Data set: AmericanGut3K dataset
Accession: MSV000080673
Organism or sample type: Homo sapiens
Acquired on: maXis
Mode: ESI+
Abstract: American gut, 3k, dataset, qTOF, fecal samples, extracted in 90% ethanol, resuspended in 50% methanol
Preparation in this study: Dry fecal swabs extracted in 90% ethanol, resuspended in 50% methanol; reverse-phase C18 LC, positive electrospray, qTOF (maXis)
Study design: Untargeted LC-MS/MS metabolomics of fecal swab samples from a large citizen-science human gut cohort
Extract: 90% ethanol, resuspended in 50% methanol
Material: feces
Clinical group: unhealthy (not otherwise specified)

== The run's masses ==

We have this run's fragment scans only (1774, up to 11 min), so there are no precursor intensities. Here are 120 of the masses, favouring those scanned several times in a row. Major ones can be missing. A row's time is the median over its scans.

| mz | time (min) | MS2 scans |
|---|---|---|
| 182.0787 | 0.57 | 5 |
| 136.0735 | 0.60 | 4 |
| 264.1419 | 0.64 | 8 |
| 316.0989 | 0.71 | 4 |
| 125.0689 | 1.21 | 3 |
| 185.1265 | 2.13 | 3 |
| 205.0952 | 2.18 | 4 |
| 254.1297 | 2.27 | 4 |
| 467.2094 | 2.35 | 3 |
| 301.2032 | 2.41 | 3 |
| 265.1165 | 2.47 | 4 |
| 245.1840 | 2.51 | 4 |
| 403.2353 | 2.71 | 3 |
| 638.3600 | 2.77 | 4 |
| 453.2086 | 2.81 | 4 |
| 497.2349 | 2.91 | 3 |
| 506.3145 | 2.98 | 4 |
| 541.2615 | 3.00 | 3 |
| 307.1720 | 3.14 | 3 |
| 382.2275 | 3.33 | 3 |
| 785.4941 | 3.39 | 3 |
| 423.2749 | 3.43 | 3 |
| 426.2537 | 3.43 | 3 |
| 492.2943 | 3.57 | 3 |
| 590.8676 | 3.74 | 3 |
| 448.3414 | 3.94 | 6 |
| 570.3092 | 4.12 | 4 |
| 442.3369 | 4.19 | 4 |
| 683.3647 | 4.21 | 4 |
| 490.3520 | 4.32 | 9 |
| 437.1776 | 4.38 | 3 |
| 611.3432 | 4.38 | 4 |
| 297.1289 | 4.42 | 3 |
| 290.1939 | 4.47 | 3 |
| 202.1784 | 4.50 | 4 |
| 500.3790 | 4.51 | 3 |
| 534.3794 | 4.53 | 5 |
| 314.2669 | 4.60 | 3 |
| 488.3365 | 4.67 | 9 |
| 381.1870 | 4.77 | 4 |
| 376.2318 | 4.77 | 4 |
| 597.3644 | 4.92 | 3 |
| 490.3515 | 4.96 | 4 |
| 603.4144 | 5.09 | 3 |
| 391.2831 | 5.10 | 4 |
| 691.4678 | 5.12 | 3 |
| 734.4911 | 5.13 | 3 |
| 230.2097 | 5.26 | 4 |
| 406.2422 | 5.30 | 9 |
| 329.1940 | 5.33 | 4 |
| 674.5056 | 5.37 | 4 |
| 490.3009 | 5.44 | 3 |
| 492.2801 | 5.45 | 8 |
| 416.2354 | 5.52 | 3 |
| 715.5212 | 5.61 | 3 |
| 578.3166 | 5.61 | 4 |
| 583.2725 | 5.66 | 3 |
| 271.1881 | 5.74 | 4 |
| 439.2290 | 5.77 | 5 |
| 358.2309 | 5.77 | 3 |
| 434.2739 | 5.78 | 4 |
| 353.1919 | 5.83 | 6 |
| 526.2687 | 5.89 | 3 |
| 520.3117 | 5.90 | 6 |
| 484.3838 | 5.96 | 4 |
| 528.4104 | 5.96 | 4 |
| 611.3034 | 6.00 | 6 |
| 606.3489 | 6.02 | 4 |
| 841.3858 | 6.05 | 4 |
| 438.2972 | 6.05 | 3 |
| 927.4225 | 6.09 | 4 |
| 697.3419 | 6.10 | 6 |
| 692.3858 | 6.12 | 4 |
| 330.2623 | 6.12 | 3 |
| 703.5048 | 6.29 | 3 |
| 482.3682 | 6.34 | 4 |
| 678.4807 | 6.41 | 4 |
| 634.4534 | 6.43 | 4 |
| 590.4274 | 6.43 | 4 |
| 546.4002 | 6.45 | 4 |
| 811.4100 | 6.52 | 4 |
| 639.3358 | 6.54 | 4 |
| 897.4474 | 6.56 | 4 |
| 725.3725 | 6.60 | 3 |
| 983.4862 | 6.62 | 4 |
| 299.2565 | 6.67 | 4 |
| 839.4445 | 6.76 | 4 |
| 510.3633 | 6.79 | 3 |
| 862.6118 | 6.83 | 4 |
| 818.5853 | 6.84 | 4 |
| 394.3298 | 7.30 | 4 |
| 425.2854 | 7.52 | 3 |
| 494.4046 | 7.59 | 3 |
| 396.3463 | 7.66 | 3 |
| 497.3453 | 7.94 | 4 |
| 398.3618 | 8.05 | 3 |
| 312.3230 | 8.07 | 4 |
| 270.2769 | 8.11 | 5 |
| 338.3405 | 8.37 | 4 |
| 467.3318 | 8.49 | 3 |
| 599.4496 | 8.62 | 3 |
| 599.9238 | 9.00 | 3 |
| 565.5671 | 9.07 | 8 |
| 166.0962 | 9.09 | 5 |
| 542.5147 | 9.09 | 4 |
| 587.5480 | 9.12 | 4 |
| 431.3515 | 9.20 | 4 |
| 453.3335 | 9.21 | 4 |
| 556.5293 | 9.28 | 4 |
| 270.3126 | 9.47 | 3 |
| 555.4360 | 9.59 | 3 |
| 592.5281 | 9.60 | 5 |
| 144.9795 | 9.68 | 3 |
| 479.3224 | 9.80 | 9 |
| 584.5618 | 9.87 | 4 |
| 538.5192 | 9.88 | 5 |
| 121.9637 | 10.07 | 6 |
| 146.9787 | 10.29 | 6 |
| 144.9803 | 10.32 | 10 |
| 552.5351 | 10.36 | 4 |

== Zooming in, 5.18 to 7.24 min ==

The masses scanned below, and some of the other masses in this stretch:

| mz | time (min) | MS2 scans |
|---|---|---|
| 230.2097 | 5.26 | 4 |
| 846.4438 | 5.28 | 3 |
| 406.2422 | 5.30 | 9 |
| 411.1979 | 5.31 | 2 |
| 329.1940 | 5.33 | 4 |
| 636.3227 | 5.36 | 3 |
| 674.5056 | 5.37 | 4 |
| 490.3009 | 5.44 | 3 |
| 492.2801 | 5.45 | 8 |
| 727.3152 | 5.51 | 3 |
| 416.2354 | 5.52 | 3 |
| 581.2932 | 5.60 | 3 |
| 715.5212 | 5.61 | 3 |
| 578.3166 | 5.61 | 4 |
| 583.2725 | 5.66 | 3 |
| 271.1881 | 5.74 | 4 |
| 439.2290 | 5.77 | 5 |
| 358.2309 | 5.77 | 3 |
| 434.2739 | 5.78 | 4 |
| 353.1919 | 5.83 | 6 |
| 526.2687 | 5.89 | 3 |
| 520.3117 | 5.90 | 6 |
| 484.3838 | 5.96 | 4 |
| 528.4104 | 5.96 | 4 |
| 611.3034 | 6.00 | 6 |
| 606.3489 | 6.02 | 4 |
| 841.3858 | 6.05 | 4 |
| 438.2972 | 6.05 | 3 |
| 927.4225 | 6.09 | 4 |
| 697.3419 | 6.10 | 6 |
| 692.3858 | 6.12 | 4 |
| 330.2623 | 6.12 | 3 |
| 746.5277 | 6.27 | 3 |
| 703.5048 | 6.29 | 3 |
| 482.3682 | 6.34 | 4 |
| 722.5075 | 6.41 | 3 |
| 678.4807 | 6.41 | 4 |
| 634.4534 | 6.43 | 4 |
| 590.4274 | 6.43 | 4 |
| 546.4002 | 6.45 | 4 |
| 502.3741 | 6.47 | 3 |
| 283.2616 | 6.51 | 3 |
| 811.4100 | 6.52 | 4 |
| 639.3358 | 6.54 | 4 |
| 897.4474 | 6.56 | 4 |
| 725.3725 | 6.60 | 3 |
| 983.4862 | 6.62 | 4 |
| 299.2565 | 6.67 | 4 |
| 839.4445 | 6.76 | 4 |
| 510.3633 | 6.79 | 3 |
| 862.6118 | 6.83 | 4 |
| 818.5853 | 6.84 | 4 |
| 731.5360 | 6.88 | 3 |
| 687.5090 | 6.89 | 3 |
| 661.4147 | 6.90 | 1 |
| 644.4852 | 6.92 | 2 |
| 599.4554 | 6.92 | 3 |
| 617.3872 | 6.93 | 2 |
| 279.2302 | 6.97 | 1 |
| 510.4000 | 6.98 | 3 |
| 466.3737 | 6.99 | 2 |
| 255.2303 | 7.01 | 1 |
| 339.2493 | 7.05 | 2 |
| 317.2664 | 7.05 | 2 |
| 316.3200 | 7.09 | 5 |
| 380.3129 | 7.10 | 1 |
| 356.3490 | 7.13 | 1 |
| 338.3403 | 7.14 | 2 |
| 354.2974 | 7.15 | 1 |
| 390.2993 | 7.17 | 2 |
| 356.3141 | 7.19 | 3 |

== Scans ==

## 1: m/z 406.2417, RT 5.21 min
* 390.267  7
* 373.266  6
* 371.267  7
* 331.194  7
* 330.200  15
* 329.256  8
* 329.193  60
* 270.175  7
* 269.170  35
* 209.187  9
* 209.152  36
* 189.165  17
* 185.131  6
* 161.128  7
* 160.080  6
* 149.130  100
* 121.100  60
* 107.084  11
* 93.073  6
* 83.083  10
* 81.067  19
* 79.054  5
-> Tentative composition C19H36NO8+. This scan alone may not settle the call. Much of the strong signal is not assigned to this ion.

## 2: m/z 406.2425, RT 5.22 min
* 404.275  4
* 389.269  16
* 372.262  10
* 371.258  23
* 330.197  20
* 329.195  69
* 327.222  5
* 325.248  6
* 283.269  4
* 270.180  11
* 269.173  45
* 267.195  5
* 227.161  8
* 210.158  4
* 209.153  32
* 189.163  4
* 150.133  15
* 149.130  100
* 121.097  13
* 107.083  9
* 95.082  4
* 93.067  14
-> Tentative composition C19H36NO8+. This scan alone may not settle the call. Much of the strong signal is not assigned to this ion.

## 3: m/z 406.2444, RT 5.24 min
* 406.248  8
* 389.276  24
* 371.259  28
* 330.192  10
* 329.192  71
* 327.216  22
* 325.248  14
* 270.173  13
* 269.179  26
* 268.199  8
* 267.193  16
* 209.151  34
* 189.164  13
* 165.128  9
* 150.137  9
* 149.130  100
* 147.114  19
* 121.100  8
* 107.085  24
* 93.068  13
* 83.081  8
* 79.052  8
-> Tentative composition C19H36NO8+. This scan alone may not settle the call. Much of the strong signal is not assigned to this ion.

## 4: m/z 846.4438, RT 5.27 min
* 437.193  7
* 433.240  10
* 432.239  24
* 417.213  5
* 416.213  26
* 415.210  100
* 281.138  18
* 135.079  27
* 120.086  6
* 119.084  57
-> Tentative composition C48H64NO12+. Another ion of the same compound would help confirm this. Estimated probability 0.69.
Peak formulas, by exact mass: 281.138 C15H21O5+; 415.210 C24H31O6+; 432.239 C24H34NO6+; 437.193 C26H29O6+

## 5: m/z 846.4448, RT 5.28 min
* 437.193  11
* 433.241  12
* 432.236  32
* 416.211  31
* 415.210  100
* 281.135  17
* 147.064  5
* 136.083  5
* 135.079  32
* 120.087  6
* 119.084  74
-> Tentative composition C48H64NO12+. Another ion of the same compound would help confirm this. Estimated probability 0.60.
Peak formulas, by exact mass: 135.079 C9H11O+; 415.210 C24H31O6+; 432.236 C24H34NO6+; 437.193 C26H29O6+

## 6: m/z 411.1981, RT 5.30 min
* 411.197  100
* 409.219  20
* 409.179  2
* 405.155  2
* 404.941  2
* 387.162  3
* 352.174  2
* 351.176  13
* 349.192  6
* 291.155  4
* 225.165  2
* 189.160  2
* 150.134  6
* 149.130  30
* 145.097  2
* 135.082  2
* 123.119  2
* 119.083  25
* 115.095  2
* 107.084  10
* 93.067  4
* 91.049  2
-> Likely formula C19H32O8 ([M+Na]+, ion C19H32NaO8+). Estimated probability 0.89.
Peak formulas, by exact mass: 291.155 C15H24NaO4+; 351.176 C17H28NaO6+ (C2H4O2 lost); 411.197 C19H32NaO8+ precursor

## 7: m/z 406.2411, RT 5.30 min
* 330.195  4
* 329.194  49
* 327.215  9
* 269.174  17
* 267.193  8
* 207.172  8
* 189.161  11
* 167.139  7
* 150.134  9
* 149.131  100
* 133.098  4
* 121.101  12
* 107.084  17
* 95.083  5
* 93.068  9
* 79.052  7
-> Appears at about the same time as scan 6, and the two masses fit one molecule, C19H32O8, as [M+Na]+ there and [M+NH4]+ here. That would make the ion C19H36NO8+.
Peak formulas, by exact mass: 121.101 C9H13+; 149.131 C11H17+; 267.193 C16H27O3+; 269.174 C15H25O4+; 327.215 C18H31O5+ (CH5NO3 lost); 329.194 C17H29O6+ (C2H7NO2 lost)

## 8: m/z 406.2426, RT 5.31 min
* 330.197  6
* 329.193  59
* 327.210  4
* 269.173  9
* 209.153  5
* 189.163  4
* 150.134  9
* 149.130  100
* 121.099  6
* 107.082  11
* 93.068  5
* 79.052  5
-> Elutes with scan 6, and together they fit one molecule, C19H32O8, as [M+Na]+ there and [M+NH4]+ here. So this ion is probably C19H36NO8+.

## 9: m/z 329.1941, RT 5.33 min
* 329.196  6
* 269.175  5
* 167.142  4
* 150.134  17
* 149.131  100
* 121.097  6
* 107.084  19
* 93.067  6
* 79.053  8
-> The ion is C17H29O6+. This scan alone may not settle the call. Much of the strong signal is not assigned to this ion.

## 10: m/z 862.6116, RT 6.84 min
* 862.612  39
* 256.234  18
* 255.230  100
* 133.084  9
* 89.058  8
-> Formula C46H85O11P ([M+NH4]+), rings plus double bonds: 5. No structure assigned.
Peak formulas, by exact mass: 255.230 C16H31O2+; 862.612 C46H89NO11P+ precursor

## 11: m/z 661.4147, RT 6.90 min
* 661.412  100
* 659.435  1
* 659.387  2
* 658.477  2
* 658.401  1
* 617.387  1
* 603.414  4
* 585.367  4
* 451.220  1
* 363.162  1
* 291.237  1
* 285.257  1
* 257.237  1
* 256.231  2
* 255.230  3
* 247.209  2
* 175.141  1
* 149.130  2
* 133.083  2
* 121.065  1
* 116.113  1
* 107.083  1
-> The ion is C32H62NaO12+. This scan alone may not settle the call.

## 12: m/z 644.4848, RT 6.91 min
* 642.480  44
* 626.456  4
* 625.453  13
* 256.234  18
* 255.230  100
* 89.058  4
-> Tentative composition C34H71KNO7+. Another ion of the same compound would help confirm this. Estimated probability 0.64.
Peak formulas, by exact mass: 255.230 C16H31O2+

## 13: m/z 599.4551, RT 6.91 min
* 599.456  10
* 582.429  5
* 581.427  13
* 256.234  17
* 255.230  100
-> Tentative composition C31H65O10+. What was isolated is the M+2 isotope of that ion. Estimated probability 0.62.

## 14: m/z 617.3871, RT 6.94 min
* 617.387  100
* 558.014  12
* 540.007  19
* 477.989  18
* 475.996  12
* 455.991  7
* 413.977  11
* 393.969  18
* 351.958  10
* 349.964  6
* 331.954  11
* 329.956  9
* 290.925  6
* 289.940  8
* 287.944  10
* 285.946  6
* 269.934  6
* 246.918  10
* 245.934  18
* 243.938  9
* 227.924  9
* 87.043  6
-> Tentative composition C30H58NaO11+. This scan alone may not settle the call. Much of the strong signal is not assigned to this ion.

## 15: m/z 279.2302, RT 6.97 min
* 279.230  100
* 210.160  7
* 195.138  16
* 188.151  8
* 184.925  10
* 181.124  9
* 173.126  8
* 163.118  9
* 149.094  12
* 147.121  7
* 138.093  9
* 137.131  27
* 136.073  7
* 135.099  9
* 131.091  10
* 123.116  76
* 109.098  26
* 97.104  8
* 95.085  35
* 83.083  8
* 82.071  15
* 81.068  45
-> Tentative composition C18H31O2+.

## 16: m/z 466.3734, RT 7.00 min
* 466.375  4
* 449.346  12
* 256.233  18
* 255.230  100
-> [M+NH4]+ of C24H48O7; a weak lead is CCCCCCCCCCCCCC(=O)OCCOCCOCCOCCOCCO or something close to it. Estimated probability 0.67. Class: Fatty Acyls.
Peak formulas, by exact mass: 255.230 C16H31O2+; 449.346 C24H49O7+ (NH3 lost); 466.375 C24H52NO7+ precursor

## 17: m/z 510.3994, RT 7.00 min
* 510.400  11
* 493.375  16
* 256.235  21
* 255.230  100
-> [M+NH4]+ of C26H52O8; a weak lead is CCCCCCCCCCCCCC(=O)OCCOCCOCCOCCOCCOCCO or something close to it. Estimated probability 0.60. Class: Fatty Acyls.
Peak formulas, by exact mass: 255.230 C16H31O2+; 493.375 C26H53O8+ (NH3 lost); 510.400 C26H56NO8+ precursor

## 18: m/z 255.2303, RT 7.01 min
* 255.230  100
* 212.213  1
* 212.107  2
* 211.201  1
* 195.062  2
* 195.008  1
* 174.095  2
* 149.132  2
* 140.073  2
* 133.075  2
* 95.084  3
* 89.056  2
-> Tentative composition C16H31O2+. This scan alone may not settle the call.

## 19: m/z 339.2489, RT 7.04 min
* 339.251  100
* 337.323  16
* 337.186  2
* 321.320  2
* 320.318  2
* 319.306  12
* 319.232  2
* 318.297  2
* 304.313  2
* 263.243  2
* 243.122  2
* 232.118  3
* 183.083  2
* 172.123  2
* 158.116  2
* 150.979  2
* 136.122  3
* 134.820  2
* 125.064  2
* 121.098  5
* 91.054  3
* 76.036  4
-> Tentative composition C18H36NaO4+. This scan alone may not settle the call.

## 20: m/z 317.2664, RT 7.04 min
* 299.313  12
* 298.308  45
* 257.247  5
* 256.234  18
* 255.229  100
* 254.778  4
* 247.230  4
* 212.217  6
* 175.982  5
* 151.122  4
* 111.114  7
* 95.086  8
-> The ion is C18H37O4+. This scan alone may not settle the call. Much of the strong signal is not assigned to this ion.

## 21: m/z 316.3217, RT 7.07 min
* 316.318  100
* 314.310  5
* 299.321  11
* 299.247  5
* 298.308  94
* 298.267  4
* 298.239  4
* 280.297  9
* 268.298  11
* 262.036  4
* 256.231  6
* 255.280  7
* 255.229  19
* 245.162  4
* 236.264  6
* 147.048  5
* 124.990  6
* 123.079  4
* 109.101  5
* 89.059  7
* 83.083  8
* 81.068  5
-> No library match. Candidate ion formulas, none certain: C19H42NO2+ 0.81. If right, neutral C19H41NO2, [M+H]+. Assuming C19H42NO2+: assigned ions: 298.308 C19H40NO+, 268.298 C18H38N+, 109.101 C8H13+.

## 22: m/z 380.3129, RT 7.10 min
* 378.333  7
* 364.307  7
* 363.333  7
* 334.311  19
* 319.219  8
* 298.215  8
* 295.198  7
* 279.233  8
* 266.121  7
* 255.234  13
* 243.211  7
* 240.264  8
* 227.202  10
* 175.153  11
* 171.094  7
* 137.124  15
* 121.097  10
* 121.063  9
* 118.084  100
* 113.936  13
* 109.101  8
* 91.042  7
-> The ion is C23H42NO3+. This scan alone may not settle the call. Much of the strong signal is not assigned to this ion.

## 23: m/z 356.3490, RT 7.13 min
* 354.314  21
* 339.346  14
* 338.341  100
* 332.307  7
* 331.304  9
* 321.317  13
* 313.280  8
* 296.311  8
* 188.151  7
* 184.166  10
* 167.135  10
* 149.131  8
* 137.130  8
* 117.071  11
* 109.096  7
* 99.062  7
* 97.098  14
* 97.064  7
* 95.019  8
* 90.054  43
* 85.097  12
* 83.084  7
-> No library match. No formula scored well. Fragments with one fitting formula: 90.054 C3H8NO2+.

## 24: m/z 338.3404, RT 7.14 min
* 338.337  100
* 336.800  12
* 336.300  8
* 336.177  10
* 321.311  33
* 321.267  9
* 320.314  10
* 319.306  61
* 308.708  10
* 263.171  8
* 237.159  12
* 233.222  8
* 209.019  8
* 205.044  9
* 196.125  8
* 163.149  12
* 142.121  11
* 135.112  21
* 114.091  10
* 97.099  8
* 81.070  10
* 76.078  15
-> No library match. No formula scored well. Fragments with one fitting formula: 135.112 C5H15N2O2+, 81.070 C6H9+.

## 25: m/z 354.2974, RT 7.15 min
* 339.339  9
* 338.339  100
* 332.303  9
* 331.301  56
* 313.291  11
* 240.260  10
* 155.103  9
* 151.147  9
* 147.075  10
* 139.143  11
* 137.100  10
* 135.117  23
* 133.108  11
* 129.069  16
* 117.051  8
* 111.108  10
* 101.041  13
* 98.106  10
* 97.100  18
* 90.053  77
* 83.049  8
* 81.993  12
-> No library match. No formula scored well. Fragments with one fitting formula: 147.075 C5H11N2O3+, 135.117 C10H15+, 129.069 C10H9+, 97.100 C7H13+.

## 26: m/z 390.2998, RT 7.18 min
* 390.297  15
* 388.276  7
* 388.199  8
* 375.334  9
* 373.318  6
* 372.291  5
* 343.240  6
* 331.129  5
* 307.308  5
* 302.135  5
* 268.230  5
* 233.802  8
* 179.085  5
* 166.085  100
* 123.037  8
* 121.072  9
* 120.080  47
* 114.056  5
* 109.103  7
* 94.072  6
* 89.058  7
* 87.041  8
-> The ion is C24H40NO3+.

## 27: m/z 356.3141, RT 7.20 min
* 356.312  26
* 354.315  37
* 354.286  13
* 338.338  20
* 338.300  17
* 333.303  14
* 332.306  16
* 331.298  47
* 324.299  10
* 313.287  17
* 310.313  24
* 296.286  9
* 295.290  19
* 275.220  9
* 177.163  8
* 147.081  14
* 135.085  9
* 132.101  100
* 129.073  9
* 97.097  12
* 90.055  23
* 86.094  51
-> Tentative composition C21H42NO3+.

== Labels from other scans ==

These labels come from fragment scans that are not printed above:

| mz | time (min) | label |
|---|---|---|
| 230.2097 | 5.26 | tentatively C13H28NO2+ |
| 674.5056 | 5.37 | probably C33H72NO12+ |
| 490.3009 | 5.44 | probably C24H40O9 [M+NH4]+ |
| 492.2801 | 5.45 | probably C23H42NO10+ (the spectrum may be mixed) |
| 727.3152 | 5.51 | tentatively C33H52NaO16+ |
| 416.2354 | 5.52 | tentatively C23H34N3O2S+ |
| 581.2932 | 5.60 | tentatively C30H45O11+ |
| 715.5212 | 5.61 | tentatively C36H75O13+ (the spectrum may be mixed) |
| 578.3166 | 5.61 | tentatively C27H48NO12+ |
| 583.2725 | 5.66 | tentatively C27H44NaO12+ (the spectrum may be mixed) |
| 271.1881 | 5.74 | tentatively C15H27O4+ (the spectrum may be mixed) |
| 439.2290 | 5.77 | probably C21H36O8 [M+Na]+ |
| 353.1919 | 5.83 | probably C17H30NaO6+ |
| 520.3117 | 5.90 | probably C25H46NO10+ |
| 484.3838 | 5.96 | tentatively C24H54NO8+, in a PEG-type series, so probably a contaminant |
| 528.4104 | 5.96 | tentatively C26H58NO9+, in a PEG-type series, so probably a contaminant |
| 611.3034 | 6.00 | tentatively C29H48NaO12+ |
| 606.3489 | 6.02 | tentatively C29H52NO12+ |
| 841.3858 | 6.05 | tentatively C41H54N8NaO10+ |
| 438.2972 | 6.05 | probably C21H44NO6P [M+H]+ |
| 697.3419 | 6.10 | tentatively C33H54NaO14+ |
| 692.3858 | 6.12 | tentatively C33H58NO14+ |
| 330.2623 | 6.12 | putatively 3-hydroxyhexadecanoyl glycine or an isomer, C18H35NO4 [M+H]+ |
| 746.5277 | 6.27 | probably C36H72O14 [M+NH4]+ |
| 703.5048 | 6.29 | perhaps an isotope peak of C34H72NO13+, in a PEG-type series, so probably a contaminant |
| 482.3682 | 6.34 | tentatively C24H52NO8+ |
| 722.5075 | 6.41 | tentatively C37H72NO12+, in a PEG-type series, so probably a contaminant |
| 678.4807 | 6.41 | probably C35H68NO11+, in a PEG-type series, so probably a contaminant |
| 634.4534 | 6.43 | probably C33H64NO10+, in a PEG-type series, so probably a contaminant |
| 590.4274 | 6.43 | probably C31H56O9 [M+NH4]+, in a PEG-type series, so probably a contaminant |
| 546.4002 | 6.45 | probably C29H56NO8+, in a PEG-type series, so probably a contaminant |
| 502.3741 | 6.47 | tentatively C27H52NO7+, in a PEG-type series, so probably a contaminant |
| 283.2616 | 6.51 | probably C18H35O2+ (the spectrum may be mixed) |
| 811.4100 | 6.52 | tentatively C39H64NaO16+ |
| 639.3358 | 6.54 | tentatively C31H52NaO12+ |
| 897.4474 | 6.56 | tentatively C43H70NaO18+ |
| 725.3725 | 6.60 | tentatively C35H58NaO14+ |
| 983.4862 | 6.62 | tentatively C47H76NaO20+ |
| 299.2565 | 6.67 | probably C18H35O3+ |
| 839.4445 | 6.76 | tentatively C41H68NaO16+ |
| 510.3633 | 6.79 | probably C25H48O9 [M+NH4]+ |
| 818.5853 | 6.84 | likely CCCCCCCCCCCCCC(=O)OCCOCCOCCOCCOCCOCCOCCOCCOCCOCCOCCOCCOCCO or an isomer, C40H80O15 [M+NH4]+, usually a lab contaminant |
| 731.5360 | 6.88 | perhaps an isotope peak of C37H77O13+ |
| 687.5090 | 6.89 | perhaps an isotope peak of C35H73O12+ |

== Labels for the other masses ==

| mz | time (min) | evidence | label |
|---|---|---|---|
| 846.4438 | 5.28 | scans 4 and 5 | tentatively C48H64NO12+ |
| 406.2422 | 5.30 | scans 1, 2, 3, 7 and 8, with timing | probably [M+NH4]+ of the molecule that gives 411.1979 (C19H32O8) |
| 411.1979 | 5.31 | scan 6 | probably C19H32O8 [M+Na]+ |
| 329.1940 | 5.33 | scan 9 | probably C17H29O6+ (the spectrum may be mixed) |
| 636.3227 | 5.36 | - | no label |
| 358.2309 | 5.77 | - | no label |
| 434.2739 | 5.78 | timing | probably [M+NH4]+ of the molecule that gives 439.2290 (C21H36O8) |
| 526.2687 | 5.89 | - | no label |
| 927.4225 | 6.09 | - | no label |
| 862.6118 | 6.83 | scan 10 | probably C46H85O11P [M+NH4]+ |
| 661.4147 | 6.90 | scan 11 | probably C32H62NaO12+ |
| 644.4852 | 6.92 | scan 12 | tentatively C34H71KNO7+ |
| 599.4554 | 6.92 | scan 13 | perhaps an isotope peak of C31H65O10+ |
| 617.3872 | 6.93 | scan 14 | tentatively C30H58NaO11+ (the spectrum may be mixed) |
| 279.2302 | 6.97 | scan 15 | tentatively C18H31O2+ |
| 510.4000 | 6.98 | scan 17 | tentatively CCCCCCCCCCCCCC(=O)OCCOCCOCCOCCOCCOCCO or an isomer, C26H52O8 [M+NH4]+, usually a lab contaminant |
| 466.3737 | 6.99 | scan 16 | tentatively CCCCCCCCCCCCCC(=O)OCCOCCOCCOCCOCCO or an isomer, C24H48O7 [M+NH4]+, usually a lab contaminant |
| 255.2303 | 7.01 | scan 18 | tentatively C16H31O2+ |
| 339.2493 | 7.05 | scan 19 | tentatively C18H36NaO4+ |
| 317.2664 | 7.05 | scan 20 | probably C18H37O4+ (the spectrum may be mixed) |
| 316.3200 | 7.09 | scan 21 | no label |
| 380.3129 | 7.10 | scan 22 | probably C23H42NO3+ (the spectrum may be mixed) |
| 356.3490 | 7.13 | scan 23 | no label |
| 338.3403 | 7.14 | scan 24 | no label |
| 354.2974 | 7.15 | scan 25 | no label |
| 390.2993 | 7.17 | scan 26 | probably C24H40NO3+ |
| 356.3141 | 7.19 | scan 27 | tentatively C21H42NO3+ |

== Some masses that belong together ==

- At 5.31 min, 2 masses probably come from one molecule, C19H32O8: 411.1979 [M+Na]+ and 406.2422 [M+NH4]+.
- At 5.77 min, 2 masses probably come from one molecule, C21H36O8: 439.2290 [M+Na]+ and 434.2739 [M+NH4]+.